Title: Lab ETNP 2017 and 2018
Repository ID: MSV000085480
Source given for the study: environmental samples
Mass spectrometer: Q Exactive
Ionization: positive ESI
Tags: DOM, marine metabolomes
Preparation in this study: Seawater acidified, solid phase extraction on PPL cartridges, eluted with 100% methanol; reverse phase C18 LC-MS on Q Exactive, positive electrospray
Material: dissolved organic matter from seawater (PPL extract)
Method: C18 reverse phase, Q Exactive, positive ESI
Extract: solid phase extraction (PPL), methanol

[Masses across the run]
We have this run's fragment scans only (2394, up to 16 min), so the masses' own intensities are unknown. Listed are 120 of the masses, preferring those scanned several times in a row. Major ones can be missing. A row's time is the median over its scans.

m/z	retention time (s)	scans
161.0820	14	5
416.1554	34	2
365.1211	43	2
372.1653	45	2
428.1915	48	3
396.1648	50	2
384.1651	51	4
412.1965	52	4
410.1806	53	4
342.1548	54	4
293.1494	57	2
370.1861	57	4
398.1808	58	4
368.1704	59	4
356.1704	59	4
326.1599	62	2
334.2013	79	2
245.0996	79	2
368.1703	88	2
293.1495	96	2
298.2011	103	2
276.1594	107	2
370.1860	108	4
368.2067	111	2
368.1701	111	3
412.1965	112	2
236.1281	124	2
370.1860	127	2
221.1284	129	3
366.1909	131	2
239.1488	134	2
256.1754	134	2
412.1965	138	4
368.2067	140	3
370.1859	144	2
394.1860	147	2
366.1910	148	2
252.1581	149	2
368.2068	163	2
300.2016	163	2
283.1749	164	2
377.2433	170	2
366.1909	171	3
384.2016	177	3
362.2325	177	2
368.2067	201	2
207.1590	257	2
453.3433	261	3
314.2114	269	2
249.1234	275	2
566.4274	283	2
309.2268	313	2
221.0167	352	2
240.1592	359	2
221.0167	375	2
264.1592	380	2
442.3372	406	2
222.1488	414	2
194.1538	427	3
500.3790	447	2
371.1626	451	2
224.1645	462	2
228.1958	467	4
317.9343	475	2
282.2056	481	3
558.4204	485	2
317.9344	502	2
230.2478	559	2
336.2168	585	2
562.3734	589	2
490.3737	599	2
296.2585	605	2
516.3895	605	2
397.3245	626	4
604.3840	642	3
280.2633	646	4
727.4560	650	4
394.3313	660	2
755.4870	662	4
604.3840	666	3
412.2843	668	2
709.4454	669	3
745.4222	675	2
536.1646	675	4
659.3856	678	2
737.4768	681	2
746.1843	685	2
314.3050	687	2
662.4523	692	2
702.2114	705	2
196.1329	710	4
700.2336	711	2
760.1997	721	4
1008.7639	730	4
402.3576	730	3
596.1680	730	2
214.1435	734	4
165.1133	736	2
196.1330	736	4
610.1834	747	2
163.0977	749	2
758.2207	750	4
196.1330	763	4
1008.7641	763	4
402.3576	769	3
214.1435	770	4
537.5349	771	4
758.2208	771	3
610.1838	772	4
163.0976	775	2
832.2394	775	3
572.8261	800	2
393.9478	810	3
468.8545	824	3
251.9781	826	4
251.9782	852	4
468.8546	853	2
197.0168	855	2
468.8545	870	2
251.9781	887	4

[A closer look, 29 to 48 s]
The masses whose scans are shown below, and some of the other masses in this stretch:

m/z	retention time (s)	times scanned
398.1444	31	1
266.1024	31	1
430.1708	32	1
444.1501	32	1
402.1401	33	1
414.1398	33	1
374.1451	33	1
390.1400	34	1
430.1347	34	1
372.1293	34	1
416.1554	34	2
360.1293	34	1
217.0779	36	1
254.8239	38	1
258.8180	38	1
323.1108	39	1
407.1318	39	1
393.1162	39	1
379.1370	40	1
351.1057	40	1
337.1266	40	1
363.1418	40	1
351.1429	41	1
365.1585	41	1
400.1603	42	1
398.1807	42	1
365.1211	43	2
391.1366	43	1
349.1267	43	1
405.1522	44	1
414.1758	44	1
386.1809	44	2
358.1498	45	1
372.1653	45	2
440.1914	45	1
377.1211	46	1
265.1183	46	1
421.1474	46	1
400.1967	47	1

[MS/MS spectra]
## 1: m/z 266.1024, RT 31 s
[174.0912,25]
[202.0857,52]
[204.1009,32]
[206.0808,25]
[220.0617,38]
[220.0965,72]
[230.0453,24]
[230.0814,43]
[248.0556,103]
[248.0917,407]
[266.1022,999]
[M+H]+ of C13H15NO5; best candidate, uncertain: CC12C=CC3(O1)C(C(=O)N1CCCOC13)C2C(=O)O. (p = 0.62).
Annotated peaks: 266.1022 = precursor | 248.0917 = C13H14NO4+ loss of H2O | 230.0814 = C13H12NO3+ loss of 2 H2O | 220.0965 = C12H14NO3+ loss of CH2O2 | 206.0808 = C11H12NO3+ loss of C2H4O2 | 204.1009 = C12H14NO2+ loss of CH2O3 | 202.0857 = C12H12NO2+ loss of CH2O2 + H2O | 174.0912 = C11H12NO+ loss of C2H4O4
Chance of each structure for C13H15NO5 [M+H]+: CC12C=CC3(O1)C(C(=O)N1CCCOC13)C2C(=O)O (0.62) | CCC1(O)c2cc3n(c(=O)c2COC1O)CCC3=O (0.05) | something else (0.33)

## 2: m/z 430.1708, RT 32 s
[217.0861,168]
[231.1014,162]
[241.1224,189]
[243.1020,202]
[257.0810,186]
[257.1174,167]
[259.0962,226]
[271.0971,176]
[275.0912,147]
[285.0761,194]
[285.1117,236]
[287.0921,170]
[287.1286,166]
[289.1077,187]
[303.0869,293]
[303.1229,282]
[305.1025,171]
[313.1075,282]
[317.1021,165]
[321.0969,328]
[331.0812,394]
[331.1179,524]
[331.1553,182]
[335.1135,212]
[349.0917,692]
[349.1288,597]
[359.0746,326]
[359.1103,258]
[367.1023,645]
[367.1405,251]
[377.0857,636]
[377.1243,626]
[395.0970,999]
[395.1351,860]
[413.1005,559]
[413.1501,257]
Likely formula C19H24O10 ([M+NH4]+, ion C19H28NO10+). (p = 0.95).
Annotated peaks: 377.1243 = C19H21O8+ loss of 2 H2O + NH3 | 367.1023 = C17H19O9+ | 349.1288 = C18H21O7+ | 349.0917 = C17H17O8+ | 335.1135 = C17H19O7+ | 331.1179 = C18H19O6+ | 331.0812 = C17H15O7+ | 321.0969 = C16H17O7+ | 317.1021 = C17H17O6+ | 313.1075 = C18H17O5+ | 305.1025 = C16H17O6+ | 303.1229 = C17H19O5+ | 303.0869 = C16H15O6+ | 289.1077 = C16H17O5+ | 287.1286 = C17H19O4+ | 287.0921 = C16H15O5+ | 285.1117 = C17H17O4+ | 285.0761 = C16H13O5+ | 271.0971 = C16H15O4+ | 257.1174 = C16H17O3+ | 241.1224 = C16H17O2+ | 231.1014 = C14H15O3+ loss of C5H13NO7 | 217.0861 = C13H13O3+

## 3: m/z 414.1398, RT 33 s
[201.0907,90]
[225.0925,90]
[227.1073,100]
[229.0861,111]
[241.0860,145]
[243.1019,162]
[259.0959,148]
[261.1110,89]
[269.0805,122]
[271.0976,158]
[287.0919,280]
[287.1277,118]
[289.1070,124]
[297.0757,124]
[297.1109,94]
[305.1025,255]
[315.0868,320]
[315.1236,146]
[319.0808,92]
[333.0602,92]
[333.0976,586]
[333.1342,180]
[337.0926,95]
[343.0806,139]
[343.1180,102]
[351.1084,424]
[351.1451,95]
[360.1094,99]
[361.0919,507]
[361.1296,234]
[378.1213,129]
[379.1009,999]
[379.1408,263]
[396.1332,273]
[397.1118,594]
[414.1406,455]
Likely formula C18H20O10 ([M+NH4]+, ion C18H24NO10+). (p = 0.87).
Annotated peaks: 414.1406 = precursor | 397.1118 = C18H21O10+ loss of NH3 | 361.0919 = C18H17O8+ loss of 2 H2O + NH3 | 351.1084 = C17H19O8+ loss of CH5NO2 | 343.0806 = C18H15O7+ | 337.0926 = C16H17O8+ loss of C2H7NO2 | 333.0976 = C17H17O7+ | 333.0602 = C16H13O8+ | 319.0808 = C16H15O7+ | 315.0868 = C17H15O6+ | 305.1025 = C16H17O6+ loss of C2H7NO4 | 297.0757 = C17H13O5+ | 289.1070 = C16H17O5+ loss of C2H7NO5 | 287.1277 = C17H19O4+ loss of CH5NO6 | 287.0919 = C16H15O5+ | 269.0805 = C16H13O4+ | 259.0959 = C15H15O4+ loss of C3H9NO6 | 243.1019 = C15H15O3+ loss of C3H9NO7 | 241.0860 = C15H13O3+ | 229.0861 = C14H13O3+ loss of C4H11NO7 | 227.1073 = C15H15O2+ loss of C3H9NO8 | 201.0907 = C13H13O2+

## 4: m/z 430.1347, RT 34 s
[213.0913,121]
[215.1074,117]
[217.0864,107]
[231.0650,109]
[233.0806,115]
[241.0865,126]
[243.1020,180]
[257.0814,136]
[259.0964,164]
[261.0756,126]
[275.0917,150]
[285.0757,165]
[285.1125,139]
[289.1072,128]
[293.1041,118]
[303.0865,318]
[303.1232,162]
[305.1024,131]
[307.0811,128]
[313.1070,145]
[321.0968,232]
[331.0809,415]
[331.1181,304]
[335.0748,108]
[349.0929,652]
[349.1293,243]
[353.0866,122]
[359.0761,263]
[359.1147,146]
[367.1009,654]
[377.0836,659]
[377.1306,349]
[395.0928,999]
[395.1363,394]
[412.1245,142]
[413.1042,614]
Composition C18H24NO11+; not identified further. (p = 0.98).
Annotated peaks: 412.1245 = C18H22NO10+ loss of H2O | 377.1306 = C15H23NO10+• | 359.0761 = C18H15O8+ | 353.0866 = C16H17O9+ loss of C2H7NO2 | 349.0929 = C17H17O8+ | 331.0809 = C17H15O7+ | 321.0968 = C16H17O7+ loss of C2H7NO4 | 307.0811 = C15H15O7+ loss of C3H9NO4 | 305.1024 = C16H17O6+ loss of C2H7NO5 | 303.1232 = C17H19O5+ loss of CH5NO6 | 303.0865 = C16H15O6+ | 289.1072 = C16H17O5+ loss of C2H7NO6 | 285.1125 = C17H17O4+ | 285.0757 = C16H13O5+ | 275.0917 = C15H15O5+ loss of C3H9NO6 | 261.0756 = C14H13O5+ loss of C4H11NO6 | 259.0964 = C15H15O4+ loss of C3H9NO7 | 257.0814 = C15H13O4+ | 243.1020 = C15H15O3+ loss of C3H9NO8 | 241.0865 = C15H13O3+ | 233.0806 = C13H13O4+ loss of C5H11NO7 | 231.0650 = C13H11O4+ loss of C5H13NO7 | 217.0864 = C13H13O3+ | 215.1074 = C14H15O2+ | 213.0913 = C14H13O2+

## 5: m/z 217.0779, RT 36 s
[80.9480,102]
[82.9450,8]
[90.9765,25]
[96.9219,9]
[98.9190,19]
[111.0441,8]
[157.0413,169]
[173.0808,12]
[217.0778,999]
Best ion formula, uncertain: C13H14OP+.

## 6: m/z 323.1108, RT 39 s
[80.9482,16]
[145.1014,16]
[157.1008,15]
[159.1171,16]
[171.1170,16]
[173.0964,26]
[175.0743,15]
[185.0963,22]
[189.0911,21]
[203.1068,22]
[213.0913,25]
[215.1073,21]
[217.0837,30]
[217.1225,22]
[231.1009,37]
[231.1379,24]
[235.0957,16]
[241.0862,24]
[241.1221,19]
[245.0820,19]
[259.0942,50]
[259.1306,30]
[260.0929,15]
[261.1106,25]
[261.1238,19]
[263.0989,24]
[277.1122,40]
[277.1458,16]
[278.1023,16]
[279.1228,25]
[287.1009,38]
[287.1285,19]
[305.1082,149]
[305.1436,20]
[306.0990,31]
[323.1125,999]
Likely calcium adduct ion: CaC14H23N2O2S+. (p = 0.55)

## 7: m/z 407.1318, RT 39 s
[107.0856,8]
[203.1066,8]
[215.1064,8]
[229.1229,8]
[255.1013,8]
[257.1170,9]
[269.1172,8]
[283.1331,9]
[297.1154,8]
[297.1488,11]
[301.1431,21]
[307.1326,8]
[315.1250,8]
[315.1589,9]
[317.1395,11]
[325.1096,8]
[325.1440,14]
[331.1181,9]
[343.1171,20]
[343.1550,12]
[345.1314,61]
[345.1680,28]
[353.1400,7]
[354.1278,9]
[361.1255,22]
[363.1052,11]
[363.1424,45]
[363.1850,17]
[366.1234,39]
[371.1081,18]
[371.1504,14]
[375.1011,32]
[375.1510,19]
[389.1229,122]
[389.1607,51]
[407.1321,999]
Best ion formula, uncertain: C18H24NaO9+. A better scan would help confirm this.

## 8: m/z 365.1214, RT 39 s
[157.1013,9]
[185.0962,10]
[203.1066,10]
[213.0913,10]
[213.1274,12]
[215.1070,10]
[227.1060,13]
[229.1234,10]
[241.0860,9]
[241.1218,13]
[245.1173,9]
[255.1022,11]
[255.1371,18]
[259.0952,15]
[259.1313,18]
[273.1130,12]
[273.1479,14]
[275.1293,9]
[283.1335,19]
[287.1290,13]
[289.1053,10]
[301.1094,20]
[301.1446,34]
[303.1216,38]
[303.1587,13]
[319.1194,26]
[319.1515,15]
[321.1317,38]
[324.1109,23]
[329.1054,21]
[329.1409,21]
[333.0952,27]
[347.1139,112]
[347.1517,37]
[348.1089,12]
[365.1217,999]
Best ion formula, uncertain: C18H21O8+. A better scan would help confirm this.

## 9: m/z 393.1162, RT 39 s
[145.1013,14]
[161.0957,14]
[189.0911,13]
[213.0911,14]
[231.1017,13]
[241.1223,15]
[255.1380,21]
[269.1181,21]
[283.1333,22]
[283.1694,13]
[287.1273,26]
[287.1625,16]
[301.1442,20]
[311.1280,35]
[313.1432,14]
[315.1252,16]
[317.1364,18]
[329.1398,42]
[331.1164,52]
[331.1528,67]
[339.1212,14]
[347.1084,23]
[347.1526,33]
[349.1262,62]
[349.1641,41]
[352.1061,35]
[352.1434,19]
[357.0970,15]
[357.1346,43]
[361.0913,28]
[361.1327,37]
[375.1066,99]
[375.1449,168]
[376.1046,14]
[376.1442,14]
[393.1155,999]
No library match. No confident formula. Mass differences fit H2O to 375.1066, CO2 to 349.1262. Fragments with one fitting formula: 161.0957 C11H13O+, 145.1013 C11H13+.

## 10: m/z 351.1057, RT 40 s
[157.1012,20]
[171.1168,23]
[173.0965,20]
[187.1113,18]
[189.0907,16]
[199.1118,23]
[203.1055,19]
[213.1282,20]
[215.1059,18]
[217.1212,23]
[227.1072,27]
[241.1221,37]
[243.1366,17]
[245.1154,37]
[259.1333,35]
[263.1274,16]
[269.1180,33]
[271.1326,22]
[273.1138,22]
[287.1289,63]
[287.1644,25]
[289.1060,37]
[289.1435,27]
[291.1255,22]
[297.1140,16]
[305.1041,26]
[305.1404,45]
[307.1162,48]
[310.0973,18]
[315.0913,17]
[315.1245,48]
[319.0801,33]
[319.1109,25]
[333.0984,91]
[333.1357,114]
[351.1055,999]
Best ion formula, uncertain: C17H19O8+. Possibly formed in the source.

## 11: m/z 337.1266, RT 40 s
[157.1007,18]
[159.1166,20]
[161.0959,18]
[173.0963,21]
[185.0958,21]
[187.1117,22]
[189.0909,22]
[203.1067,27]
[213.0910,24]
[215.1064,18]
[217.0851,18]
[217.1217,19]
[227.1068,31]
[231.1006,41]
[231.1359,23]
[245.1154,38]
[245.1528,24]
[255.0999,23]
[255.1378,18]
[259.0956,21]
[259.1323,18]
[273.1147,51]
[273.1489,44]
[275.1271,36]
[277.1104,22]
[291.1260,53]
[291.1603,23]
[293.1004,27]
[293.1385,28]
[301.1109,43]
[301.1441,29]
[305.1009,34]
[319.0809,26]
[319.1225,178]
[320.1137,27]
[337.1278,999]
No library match. No confident formula. Mass differences fit CH4O to 305.1009. Fragments with one fitting formula: 159.1166 C12H15+, 157.1007 C12H13+.

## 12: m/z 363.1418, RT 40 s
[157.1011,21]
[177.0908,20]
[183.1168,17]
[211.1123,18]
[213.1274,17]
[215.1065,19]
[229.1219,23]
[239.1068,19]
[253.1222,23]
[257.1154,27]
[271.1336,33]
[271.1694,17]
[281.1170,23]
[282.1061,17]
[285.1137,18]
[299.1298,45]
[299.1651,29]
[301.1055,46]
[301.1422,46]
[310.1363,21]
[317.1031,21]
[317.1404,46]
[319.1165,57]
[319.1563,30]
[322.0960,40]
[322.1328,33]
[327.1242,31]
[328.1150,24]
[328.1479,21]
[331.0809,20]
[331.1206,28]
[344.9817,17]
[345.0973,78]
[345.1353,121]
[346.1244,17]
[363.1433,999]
Reads as metal adduct ion. (p = 0.53)

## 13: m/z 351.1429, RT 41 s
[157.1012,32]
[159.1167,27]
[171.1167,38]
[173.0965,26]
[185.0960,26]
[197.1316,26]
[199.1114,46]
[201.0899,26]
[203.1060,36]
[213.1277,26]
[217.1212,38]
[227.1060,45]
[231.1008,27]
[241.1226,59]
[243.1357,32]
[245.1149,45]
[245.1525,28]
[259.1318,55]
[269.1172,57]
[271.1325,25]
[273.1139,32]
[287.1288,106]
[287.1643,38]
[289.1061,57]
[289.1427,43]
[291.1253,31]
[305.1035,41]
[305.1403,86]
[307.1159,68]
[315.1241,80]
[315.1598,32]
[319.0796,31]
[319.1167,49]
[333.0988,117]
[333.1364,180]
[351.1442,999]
Best ion formula, uncertain: C18H23O7+. A better scan would help confirm this.

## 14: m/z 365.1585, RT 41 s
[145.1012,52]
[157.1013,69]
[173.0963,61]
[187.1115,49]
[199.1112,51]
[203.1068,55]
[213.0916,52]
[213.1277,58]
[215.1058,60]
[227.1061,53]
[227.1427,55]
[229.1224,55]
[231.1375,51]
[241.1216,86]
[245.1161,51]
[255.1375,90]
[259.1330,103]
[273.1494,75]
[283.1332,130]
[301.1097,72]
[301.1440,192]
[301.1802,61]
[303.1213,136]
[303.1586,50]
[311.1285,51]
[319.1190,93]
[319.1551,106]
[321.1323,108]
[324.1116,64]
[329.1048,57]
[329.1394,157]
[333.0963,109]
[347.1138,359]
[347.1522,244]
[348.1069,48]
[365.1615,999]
Likely formula C19H24O7 ([M+H]+, ion C19H25O7+). (p = 0.91).
Annotated peaks: 365.1615 = precursor | 321.1323 = C17H21O6+ loss of C2H4O | 311.1285 = C19H19O4+ loss of 3 H2O | 303.1586 = C18H23O4+ loss of CH2O3 | 301.1440 = C18H21O4+ loss of CH2O2 + H2O | 283.1332 = C18H19O3+ | 273.1494 = C17H21O3+ loss of C2H4O4 | 259.1330 = C16H19O3+ loss of C3H6O4 | 255.1375 = C17H19O2+ loss of C2H6O5 | 241.1216 = C16H17O2+ loss of C3H8O5 | 231.1375 = C15H19O2+ loss of C4H6O5 | 229.1224 = C15H17O2+ loss of C4H8O5 | 227.1427 = C16H19O+ loss of C3H6O6 | 227.1061 = C15H15O2+ loss of C4H10O5 | 215.1058 = C14H15O2+ loss of C5H10O5 | 213.1277 = C15H17O+ loss of C4H8O6 | 213.0916 = C14H13O2+ loss of C5H12O5 | 203.1068 = C13H15O2+ loss of C6H10O5 | 199.1112 = C14H15O+ loss of C5H10O6 | 187.1115 = C13H15O+ loss of C6H10O6 | 173.0963 = C12H13O+ loss of C7H12O6 | 157.1013 = C12H13+ | 145.1012 = C11H13+

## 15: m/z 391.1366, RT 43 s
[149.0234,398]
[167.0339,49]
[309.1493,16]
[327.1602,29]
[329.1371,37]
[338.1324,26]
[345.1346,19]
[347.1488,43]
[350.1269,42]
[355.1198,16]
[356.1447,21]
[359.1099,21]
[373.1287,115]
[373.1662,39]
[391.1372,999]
Likely formula C18H24O8 ([M+Na]+, ion C18H24NaO8+). Another ion of the same compound would help confirm this. (p = 0.88).
Annotated peaks: 391.1372 = precursor | 359.1099 = C17H20NaO7+ loss of CH4O | 167.0339 = C8H7O4+ | 149.0234 = C8H5O3+

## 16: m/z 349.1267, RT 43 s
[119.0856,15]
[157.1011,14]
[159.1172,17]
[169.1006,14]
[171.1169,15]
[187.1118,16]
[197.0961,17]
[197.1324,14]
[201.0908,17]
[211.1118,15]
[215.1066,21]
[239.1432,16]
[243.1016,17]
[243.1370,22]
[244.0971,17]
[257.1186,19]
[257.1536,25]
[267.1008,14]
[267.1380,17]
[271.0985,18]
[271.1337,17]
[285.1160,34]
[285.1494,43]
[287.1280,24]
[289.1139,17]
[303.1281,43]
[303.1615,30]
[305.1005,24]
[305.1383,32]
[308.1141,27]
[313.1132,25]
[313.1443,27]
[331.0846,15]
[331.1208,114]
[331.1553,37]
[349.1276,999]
Likely calcium adduct ion: CaC16H25N2O2S+. (p = 0.52)

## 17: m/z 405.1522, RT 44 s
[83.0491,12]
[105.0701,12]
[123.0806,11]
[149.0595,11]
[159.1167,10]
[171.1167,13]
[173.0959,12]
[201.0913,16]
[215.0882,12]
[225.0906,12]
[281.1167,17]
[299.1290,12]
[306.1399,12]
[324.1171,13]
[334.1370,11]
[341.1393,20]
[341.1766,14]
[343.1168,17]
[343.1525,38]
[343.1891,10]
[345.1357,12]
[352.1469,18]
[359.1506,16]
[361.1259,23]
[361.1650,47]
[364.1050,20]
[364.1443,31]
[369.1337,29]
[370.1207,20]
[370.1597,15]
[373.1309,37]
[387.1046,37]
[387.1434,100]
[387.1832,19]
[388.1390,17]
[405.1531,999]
Best ion formula, uncertain: C19H26NaO8+.

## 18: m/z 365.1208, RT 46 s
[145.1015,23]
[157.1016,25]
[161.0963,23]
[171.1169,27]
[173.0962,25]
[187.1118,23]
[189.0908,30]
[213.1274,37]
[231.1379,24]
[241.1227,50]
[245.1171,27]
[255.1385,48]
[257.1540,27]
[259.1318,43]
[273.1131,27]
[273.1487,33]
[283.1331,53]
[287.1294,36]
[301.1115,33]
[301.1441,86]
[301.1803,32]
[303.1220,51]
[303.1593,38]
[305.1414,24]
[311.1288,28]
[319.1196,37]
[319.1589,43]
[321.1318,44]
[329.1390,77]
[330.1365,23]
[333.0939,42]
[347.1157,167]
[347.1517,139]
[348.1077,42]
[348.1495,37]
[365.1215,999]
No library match. No confident formula. Mass differences fit CH4O to 333.0939, CO2 to 321.1318. Fragments with one fitting formula: 171.1169 C13H15+, 157.1016 C12H13+, 145.1015 C11H13+.

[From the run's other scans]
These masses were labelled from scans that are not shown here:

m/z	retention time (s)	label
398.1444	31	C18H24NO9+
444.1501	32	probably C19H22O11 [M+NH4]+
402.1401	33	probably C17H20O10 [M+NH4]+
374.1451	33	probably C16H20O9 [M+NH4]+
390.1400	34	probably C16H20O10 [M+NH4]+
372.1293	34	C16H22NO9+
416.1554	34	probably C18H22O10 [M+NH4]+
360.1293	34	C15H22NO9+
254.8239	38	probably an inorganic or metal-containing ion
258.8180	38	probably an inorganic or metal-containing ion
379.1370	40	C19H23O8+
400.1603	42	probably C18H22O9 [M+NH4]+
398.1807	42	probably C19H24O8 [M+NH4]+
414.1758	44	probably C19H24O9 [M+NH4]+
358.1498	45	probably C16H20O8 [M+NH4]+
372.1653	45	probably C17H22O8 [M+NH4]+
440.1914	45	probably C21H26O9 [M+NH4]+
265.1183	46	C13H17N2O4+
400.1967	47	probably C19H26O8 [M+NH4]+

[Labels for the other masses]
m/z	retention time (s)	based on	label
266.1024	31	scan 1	tentatively CC12C=CC3(O1)C(C(=O)N1CCCOC13)C2C(=O)O, C13H15NO5 [M+H]+
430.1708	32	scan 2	probably C19H24O10 [M+NH4]+
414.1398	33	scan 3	probably C18H20O10 [M+NH4]+
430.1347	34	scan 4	C18H24NO11+
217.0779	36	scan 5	tentatively C13H14OP+
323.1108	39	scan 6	probably a calcium adduct ion
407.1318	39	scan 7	tentatively C18H24NaO9+
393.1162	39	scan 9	no label
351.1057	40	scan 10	tentatively C17H19O8+
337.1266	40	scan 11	no label
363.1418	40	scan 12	probably a metal adduct ion
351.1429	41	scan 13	tentatively C18H23O7+
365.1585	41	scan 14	probably C19H24O7 [M+H]+
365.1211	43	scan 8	tentatively C18H21O8+
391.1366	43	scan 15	probably C18H24O8 [M+Na]+
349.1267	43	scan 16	probably a calcium adduct ion
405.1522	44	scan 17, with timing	probably [M+Na]+ of the molecule that gives 400.1967 (C19H26O8)
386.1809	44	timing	probably [M+NH4]+ of the molecule that gives 391.1366 (C18H24O8)
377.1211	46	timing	probably [M+Na]+ of the molecule that gives 372.1653 (C17H22O8)
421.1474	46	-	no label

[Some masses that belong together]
- At 43 s, 2 masses probably come from one molecule, C18H24O8: 391.1366 [M+Na]+ and 386.1809 [M+NH4]+.
- At 45 s, 2 masses probably come from one molecule, C17H22O8: 372.1653 [M+NH4]+ and 377.1211 [M+Na]+.
- At 47 s, 2 masses probably come from one molecule, C19H26O8: 400.1967 [M+NH4]+ and 405.1522 [M+Na]+.